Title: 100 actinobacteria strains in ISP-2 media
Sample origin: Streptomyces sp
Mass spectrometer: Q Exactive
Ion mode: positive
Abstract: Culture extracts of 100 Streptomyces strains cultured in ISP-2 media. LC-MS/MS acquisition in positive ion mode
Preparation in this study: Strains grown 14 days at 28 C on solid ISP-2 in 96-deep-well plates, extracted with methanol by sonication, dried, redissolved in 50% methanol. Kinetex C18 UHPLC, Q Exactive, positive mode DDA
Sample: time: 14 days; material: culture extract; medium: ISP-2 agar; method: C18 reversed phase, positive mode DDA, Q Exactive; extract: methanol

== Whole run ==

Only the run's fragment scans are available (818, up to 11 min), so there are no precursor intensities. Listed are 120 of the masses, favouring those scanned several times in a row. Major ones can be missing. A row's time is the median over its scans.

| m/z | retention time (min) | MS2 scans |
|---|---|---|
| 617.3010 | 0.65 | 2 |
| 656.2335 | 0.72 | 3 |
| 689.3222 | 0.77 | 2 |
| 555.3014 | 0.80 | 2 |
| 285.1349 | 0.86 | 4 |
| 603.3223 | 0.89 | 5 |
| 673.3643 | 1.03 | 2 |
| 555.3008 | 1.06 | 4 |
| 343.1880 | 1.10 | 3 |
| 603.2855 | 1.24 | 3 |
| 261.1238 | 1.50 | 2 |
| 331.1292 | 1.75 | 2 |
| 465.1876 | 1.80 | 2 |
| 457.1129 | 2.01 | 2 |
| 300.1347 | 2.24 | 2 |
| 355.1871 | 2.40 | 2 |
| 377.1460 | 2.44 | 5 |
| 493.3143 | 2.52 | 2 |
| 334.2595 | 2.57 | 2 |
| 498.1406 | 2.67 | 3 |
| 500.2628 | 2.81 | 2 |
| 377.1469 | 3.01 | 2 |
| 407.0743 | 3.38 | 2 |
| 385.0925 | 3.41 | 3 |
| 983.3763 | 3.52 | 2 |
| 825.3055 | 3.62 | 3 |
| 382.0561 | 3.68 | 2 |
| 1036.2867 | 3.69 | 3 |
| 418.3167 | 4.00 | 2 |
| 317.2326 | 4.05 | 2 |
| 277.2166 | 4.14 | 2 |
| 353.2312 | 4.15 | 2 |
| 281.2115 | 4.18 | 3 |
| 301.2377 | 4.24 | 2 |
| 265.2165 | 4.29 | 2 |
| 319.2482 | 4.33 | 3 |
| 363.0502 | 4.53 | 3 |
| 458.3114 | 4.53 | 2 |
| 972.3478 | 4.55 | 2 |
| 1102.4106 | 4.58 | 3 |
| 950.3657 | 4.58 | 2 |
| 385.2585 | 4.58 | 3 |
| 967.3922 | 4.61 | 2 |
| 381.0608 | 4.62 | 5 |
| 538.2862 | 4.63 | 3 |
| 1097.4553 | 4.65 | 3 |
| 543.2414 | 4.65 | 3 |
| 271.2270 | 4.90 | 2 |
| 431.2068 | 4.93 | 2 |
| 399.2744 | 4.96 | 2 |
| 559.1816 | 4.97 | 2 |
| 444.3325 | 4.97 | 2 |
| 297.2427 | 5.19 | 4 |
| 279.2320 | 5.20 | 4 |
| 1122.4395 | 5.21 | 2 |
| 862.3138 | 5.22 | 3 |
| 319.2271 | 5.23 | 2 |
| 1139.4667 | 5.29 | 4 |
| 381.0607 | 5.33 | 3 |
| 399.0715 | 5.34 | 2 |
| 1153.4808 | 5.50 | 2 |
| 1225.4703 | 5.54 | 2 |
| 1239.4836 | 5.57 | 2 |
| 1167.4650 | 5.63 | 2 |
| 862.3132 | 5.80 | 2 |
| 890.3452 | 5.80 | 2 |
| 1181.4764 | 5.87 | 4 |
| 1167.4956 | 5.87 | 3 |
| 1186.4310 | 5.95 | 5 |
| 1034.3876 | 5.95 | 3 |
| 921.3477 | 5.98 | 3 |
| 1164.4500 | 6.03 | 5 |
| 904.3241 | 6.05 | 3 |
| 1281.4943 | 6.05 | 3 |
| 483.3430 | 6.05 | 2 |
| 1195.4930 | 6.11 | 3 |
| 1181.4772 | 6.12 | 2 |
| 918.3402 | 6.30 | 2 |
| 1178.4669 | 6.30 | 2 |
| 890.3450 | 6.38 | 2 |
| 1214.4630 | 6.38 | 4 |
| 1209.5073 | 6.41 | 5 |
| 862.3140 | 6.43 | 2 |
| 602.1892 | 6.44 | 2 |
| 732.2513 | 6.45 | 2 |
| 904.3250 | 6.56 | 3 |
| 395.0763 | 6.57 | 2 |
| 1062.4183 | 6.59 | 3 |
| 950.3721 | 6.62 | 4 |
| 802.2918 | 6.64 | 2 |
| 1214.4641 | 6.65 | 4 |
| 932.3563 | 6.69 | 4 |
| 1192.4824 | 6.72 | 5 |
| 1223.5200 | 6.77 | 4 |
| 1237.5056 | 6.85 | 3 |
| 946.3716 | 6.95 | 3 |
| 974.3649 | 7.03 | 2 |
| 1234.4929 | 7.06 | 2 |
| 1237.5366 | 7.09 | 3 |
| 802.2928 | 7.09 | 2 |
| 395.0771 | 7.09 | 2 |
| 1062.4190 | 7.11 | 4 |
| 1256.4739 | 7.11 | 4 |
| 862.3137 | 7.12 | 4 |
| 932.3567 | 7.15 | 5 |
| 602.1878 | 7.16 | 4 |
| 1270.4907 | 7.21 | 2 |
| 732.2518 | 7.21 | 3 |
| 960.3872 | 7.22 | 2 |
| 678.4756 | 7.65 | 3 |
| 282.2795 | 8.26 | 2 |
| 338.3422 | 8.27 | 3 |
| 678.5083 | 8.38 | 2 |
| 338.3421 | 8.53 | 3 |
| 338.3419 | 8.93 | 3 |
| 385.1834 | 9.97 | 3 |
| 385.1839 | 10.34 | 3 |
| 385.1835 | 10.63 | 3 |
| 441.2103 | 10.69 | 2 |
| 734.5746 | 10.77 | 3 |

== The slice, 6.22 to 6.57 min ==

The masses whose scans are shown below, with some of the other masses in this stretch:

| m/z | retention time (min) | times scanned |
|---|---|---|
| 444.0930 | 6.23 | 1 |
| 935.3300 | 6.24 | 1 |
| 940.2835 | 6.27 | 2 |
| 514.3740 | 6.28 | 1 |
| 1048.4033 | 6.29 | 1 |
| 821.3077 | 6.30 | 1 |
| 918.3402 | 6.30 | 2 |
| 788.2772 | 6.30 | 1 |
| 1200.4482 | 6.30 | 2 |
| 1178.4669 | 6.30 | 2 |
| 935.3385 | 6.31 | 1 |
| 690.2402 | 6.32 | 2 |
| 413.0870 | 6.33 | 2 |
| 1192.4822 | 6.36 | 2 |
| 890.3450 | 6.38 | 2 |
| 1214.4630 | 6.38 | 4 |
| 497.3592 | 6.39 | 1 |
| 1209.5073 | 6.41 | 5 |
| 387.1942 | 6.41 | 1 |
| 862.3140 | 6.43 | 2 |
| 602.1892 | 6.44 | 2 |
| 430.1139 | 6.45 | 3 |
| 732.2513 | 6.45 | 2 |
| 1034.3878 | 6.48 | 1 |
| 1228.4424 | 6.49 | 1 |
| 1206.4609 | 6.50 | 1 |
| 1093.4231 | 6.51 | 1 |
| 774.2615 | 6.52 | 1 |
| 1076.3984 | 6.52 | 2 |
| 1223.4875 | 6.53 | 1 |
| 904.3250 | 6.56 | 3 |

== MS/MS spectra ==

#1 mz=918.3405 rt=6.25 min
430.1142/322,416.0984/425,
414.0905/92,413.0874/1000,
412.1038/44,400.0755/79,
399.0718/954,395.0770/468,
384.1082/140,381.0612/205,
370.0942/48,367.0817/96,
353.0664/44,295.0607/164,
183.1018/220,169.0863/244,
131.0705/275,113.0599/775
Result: By mass alone: 131.0705 C6H11O3+, 113.0599 C6H9O2+. No formula scored well. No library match.

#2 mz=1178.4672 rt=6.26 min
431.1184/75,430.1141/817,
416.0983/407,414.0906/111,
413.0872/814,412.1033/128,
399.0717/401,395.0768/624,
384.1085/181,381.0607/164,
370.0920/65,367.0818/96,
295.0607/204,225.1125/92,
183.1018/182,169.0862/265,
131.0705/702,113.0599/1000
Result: By mass alone: 131.0705 C6H11O3+, 113.0599 C6H9O2+. No formula scored well. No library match.

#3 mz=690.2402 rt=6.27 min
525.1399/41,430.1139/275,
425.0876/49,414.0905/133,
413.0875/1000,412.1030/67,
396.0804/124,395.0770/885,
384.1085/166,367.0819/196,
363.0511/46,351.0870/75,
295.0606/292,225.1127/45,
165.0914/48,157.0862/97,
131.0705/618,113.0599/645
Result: Likely formula C33H39NO15 ([M+H]+, ion C33H40NO15+).
Peak assignments: 113.0599 = C6H9O2+; 131.0705 = C6H11O3+; 157.0862 = C8H13O3+; 165.0914 = C10H13O2+; 225.1127 = C12H17O4+; 295.0606 = C17H11O5+; 351.0870 = C20H15O6+; 363.0511 = C20H11O7+; 367.0819 = C20H15O7+; 384.1085 = C20H18NO7+; 395.0770 = C21H15O8+; 412.1030 = C21H18NO8+; 413.0875 = C21H17O9+; 425.0876 = C22H17O9+; 430.1139 = C21H20NO9+; 525.1399 = C27H25O11+

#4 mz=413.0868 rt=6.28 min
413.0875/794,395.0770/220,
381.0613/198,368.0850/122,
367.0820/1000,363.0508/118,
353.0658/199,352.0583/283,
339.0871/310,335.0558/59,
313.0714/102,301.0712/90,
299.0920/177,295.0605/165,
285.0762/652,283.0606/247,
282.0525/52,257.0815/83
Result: Likely formula C21H16O9 ([M+H]+, ion C21H17O9+).
Peak assignments: 257.0815 = C15H13O4+; 283.0606 = C16H11O5+; 285.0762 = C16H13O5+; 295.0605 = C17H11O5+; 299.0920 = C17H15O5+; 301.0712 = C16H13O6+; 313.0714 = C17H13O6+; 335.0558 = C19H11O6+ (loss of C2H6O3); 339.0871 = C19H15O6+ (loss of C2H2O3); 352.0583 = C19H12O7+•; 353.0658 = C19H13O7+ (loss of C2H4O2); 363.0508 = C20H11O7+; 367.0820 = C20H15O7+ (loss of CH2O2); 381.0613 = C20H13O8+ (loss of CH4O); 395.0770 = C21H15O8+ (loss of H2O); 413.0875 = C21H17O9+ precursor

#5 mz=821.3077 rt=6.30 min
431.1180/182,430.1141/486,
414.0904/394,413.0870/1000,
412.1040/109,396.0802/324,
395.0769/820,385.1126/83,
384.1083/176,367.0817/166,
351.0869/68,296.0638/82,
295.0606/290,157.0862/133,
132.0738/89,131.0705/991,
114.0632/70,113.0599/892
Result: Tentative composition C39H50NO18+. What was isolated is the M+1 isotope of that ion.

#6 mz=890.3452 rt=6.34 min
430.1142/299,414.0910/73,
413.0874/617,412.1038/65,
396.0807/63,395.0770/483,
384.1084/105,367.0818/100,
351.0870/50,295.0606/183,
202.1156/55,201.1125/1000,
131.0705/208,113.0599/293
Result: The ion is C43H56NO19+.
Peak assignments: 113.0599 = C6H9O2+; 131.0705 = C6H11O3+; 201.1125 = C10H17O4+; 295.0606 = C17H11O5+; 351.0870 = C20H15O6+; 367.0818 = C20H15O7+; 384.1084 = C20H18NO7+; 395.0770 = C21H15O8+; 412.1038 = C21H18NO8+; 413.0874 = C21H17O9+; 430.1142 = C21H20NO9+

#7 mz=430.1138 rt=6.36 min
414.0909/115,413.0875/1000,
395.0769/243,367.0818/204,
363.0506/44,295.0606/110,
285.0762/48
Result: The ion is C21H20NO9+.
Peak assignments: 285.0762 = C16H13O5+; 295.0606 = C17H11O5+; 363.0506 = C20H11O7+; 367.0818 = C20H15O7+ (loss of CH5NO2); 395.0769 = C21H15O8+ (loss of H2O + NH3); 413.0875 = C21H17O9+ (loss of NH3)

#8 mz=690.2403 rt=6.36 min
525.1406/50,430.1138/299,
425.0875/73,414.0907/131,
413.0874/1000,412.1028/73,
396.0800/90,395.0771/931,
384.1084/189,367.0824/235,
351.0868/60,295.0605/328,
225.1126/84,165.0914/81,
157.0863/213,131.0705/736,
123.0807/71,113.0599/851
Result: Likely formula C33H39NO15 ([M+H]+, ion C33H40NO15+).
Peak assignments: 113.0599 = C6H9O2+; 123.0807 = C8H11O+; 131.0705 = C6H11O3+; 157.0863 = C8H13O3+; 165.0914 = C10H13O2+; 225.1126 = C12H17O4+; 295.0605 = C17H11O5+; 351.0868 = C20H15O6+; 367.0824 = C20H15O7+; 384.1084 = C20H18NO7+; 395.0771 = C21H15O8+; 412.1028 = C21H18NO8+; 413.0874 = C21H17O9+; 425.0875 = C22H17O9+; 430.1138 = C21H20NO9+; 525.1406 = C27H25O11+

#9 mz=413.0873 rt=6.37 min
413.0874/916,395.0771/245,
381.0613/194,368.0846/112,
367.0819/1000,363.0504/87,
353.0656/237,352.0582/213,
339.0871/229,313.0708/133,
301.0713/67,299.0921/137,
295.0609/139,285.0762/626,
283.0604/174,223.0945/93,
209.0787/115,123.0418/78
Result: Likely formula C21H16O9 ([M+H]+, ion C21H17O9+).
Peak assignments: 283.0604 = C16H11O5+; 285.0762 = C16H13O5+; 295.0609 = C17H11O5+; 299.0921 = C17H15O5+; 301.0713 = C16H13O6+; 313.0708 = C17H13O6+; 339.0871 = C19H15O6+ (loss of C2H2O3); 352.0582 = C19H12O7+•; 353.0656 = C19H13O7+ (loss of C2H4O2); 363.0504 = C20H11O7+; 367.0819 = C20H15O7+ (loss of CH2O2); 381.0613 = C20H13O8+ (loss of CH4O); 395.0771 = C21H15O8+ (loss of H2O); 413.0874 = C21H17O9+ precursor

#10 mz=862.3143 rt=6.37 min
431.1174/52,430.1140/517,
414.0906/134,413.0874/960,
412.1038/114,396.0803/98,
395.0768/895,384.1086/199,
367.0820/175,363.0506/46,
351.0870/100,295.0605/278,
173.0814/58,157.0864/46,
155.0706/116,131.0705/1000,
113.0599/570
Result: The ion is C41H52NO19+.
Peak assignments: 113.0599 = C6H9O2+; 131.0705 = C6H11O3+; 155.0706 = C8H11O3+; 157.0864 = C8H13O3+; 173.0814 = C8H13O4+; 295.0605 = C17H11O5+; 351.0870 = C20H15O6+; 363.0506 = C20H11O7+; 367.0820 = C20H15O7+; 384.1086 = C20H18NO7+; 395.0768 = C21H15O8+; 412.1038 = C21H18NO8+; 413.0874 = C21H17O9+; 430.1140 = C21H20NO9+

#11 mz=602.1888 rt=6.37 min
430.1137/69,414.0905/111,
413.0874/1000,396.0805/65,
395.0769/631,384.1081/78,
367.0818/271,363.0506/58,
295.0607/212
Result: The ion is C29H32NO13+.
Peak assignments: 295.0607 = C17H11O5+; 363.0506 = C20H11O7+; 367.0818 = C20H15O7+; 384.1081 = C20H18NO7+; 395.0769 = C21H15O8+; 413.0874 = C21H17O9+; 430.1137 = C21H20NO9+

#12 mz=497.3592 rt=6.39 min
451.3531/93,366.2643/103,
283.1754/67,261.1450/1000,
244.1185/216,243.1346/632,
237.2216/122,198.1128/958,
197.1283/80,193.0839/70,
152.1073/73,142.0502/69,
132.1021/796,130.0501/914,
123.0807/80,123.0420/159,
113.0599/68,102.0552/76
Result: Likely formula C27H48N2O6 ([M+H]+, ion C27H49N2O6+). Likely class: Carboxylic acids and derivatives.
Peak assignments: 102.0552 = C4H8NO2+; 113.0599 = C6H9O2+; 123.0807 = C8H11O+; 130.0501 = C5H8NO3+; 132.1021 = C6H14NO2+; 142.0502 = C6H8NO3+; 152.1073 = C9H14NO+; 197.1283 = C10H17N2O2+; 198.1128 = C10H16NO3+; 237.2216 = C16H29O+; 243.1346 = C11H19N2O4+; 244.1185 = C11H18NO5+; 261.1450 = C11H21N2O5+; 366.2643 = C21H36NO4+; 451.3531 = C26H47N2O4+ (loss of CH2O2)

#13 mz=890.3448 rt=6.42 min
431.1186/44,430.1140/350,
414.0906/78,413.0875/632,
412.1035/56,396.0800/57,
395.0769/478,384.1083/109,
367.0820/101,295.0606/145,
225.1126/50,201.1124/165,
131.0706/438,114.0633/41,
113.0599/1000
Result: The ion is C43H56NO19+.
Peak assignments: 113.0599 = C6H9O2+; 131.0706 = C6H11O3+; 201.1124 = C10H17O4+; 225.1126 = C12H17O4+; 295.0606 = C17H11O5+; 367.0820 = C20H15O7+; 384.1083 = C20H18NO7+; 395.0769 = C21H15O8+; 412.1035 = C21H18NO8+; 413.0875 = C21H17O9+; 430.1140 = C21H20NO9+

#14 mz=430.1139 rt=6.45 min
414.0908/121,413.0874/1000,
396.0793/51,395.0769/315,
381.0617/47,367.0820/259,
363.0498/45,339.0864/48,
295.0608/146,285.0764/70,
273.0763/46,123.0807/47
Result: The ion is C21H20NO9+.
Peak assignments: 123.0807 = C8H11O+; 273.0763 = C15H13O5+; 285.0764 = C16H13O5+; 295.0608 = C17H11O5+; 339.0864 = C19H15O6+ (loss of C2H5NO3); 363.0498 = C20H11O7+; 367.0820 = C20H15O7+ (loss of CH5NO2); 381.0617 = C20H13O8+; 395.0769 = C21H15O8+ (loss of H2O + NH3); 413.0874 = C21H17O9+ (loss of NH3)

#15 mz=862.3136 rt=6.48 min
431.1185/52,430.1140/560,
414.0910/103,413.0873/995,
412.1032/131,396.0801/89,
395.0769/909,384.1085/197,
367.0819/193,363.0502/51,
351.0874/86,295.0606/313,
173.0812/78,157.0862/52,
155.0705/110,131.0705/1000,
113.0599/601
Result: The ion is C41H52NO19+.
Peak assignments: 113.0599 = C6H9O2+; 131.0705 = C6H11O3+; 155.0705 = C8H11O3+; 157.0862 = C8H13O3+; 173.0812 = C8H13O4+; 295.0606 = C17H11O5+; 351.0874 = C20H15O6+; 363.0502 = C20H11O7+; 367.0819 = C20H15O7+; 384.1085 = C20H18NO7+; 395.0769 = C21H15O8+; 412.1032 = C21H18NO8+; 413.0873 = C21H17O9+; 430.1140 = C21H20NO9+

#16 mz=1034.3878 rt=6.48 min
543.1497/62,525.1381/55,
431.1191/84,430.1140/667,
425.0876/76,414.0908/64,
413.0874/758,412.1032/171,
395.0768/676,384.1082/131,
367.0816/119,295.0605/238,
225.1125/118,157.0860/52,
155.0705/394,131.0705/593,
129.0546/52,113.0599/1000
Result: By mass alone: 157.0860 C8H13O3+, 155.0705 C8H11O3+, 131.0705 C6H11O3+, 113.0599 C6H9O2+. No formula scored well. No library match.

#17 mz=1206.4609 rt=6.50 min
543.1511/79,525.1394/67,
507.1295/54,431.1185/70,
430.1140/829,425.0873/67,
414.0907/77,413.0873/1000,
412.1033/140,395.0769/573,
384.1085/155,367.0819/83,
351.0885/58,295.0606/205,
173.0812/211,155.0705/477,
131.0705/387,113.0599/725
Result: By mass alone: 155.0705 C8H11O3+, 131.0705 C6H11O3+, 113.0599 C6H9O2+. No formula scored well. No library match.

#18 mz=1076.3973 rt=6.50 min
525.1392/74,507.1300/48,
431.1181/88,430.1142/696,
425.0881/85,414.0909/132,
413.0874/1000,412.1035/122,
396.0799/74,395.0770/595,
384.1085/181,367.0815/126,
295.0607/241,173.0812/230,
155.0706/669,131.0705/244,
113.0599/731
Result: By mass alone: 155.0706 C8H11O3+, 131.0705 C6H11O3+, 113.0599 C6H9O2+. No formula scored well. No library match.

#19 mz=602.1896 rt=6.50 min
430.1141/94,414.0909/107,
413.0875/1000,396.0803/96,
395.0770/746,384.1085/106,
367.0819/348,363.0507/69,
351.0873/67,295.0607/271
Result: The ion is C29H32NO13+.
Peak assignments: 295.0607 = C17H11O5+; 351.0873 = C20H15O6+; 363.0507 = C20H11O7+; 367.0819 = C20H15O7+; 384.1085 = C20H18NO7+; 395.0770 = C21H15O8+; 413.0875 = C21H17O9+; 430.1141 = C21H20NO9+

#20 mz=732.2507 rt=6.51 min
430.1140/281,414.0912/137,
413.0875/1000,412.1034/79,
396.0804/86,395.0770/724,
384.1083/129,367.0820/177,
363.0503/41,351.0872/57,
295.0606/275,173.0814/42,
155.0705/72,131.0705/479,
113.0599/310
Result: By mass alone: 155.0705 C8H11O3+, 131.0705 C6H11O3+, 113.0599 C6H9O2+. No formula scored well. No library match.

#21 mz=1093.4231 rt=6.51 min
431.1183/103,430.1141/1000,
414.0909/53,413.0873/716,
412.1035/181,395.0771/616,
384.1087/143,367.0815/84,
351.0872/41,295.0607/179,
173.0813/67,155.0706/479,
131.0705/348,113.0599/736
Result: By mass alone: 155.0706 C8H11O3+, 131.0705 C6H11O3+, 113.0599 C6H9O2+. No formula scored well. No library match.

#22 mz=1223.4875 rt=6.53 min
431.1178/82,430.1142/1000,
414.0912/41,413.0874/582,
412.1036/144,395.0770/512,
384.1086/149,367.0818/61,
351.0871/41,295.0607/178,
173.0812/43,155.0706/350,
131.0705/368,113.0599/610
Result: By mass alone: 155.0706 C8H11O3+, 131.0705 C6H11O3+, 113.0599 C6H9O2+. No formula scored well. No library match.

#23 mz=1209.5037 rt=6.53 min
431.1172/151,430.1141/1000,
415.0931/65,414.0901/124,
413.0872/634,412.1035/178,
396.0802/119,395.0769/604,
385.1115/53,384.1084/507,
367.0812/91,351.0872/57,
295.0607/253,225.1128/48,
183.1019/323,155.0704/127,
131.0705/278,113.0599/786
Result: By mass alone: 155.0704 C8H11O3+, 131.0705 C6H11O3+, 113.0599 C6H9O2+. No formula scored well. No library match.

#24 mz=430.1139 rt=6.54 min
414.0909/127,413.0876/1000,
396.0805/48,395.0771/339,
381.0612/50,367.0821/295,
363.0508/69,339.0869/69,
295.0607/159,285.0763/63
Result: The ion is C21H20NO9+. Likely class: Tetracyclines.
Peak assignments: 285.0763 = C16H13O5+; 295.0607 = C17H11O5+; 339.0869 = C19H15O6+ (loss of C2H5NO3); 363.0508 = C20H11O7+; 367.0821 = C20H15O7+ (loss of CH5NO2); 381.0612 = C20H13O8+; 395.0771 = C21H15O8+ (loss of H2O + NH3); 413.0876 = C21H17O9+ (loss of NH3)

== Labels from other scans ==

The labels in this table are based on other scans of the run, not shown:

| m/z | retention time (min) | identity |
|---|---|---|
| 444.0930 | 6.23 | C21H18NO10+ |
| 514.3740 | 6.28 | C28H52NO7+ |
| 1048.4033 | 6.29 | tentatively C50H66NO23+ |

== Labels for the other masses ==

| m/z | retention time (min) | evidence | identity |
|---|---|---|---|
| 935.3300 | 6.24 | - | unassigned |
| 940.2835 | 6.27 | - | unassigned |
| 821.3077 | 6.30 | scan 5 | perhaps an isotope peak of C39H50NO18+ |
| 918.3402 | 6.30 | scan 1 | unassigned |
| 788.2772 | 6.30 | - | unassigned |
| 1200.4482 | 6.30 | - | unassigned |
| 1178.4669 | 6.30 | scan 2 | unassigned |
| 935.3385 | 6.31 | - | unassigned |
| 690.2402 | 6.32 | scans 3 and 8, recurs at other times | probably C33H39NO15 [M+H]+ (perhaps background, or a peak's tail) |
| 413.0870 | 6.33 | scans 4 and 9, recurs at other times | probably C21H16O9 [M+H]+ (perhaps background, or a peak's tail) |
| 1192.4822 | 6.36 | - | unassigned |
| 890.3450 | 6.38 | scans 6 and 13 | C43H56NO19+ |
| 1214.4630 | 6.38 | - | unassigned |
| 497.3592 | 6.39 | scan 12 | probably C27H48N2O6 [M+H]+ |
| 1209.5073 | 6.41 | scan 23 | unassigned |
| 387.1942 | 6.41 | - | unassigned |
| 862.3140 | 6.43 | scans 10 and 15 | C41H52NO19+ |
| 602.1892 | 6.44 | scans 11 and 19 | C29H32NO13+ |
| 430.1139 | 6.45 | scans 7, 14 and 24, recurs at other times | C21H20NO9+ (perhaps background, or a peak's tail) |
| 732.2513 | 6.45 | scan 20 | unassigned |
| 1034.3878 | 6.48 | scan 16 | unassigned |
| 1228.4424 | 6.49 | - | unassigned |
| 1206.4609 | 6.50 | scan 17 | unassigned |
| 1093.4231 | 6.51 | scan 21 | unassigned |
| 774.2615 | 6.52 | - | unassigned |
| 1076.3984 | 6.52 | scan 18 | unassigned |
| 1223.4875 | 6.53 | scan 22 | unassigned |
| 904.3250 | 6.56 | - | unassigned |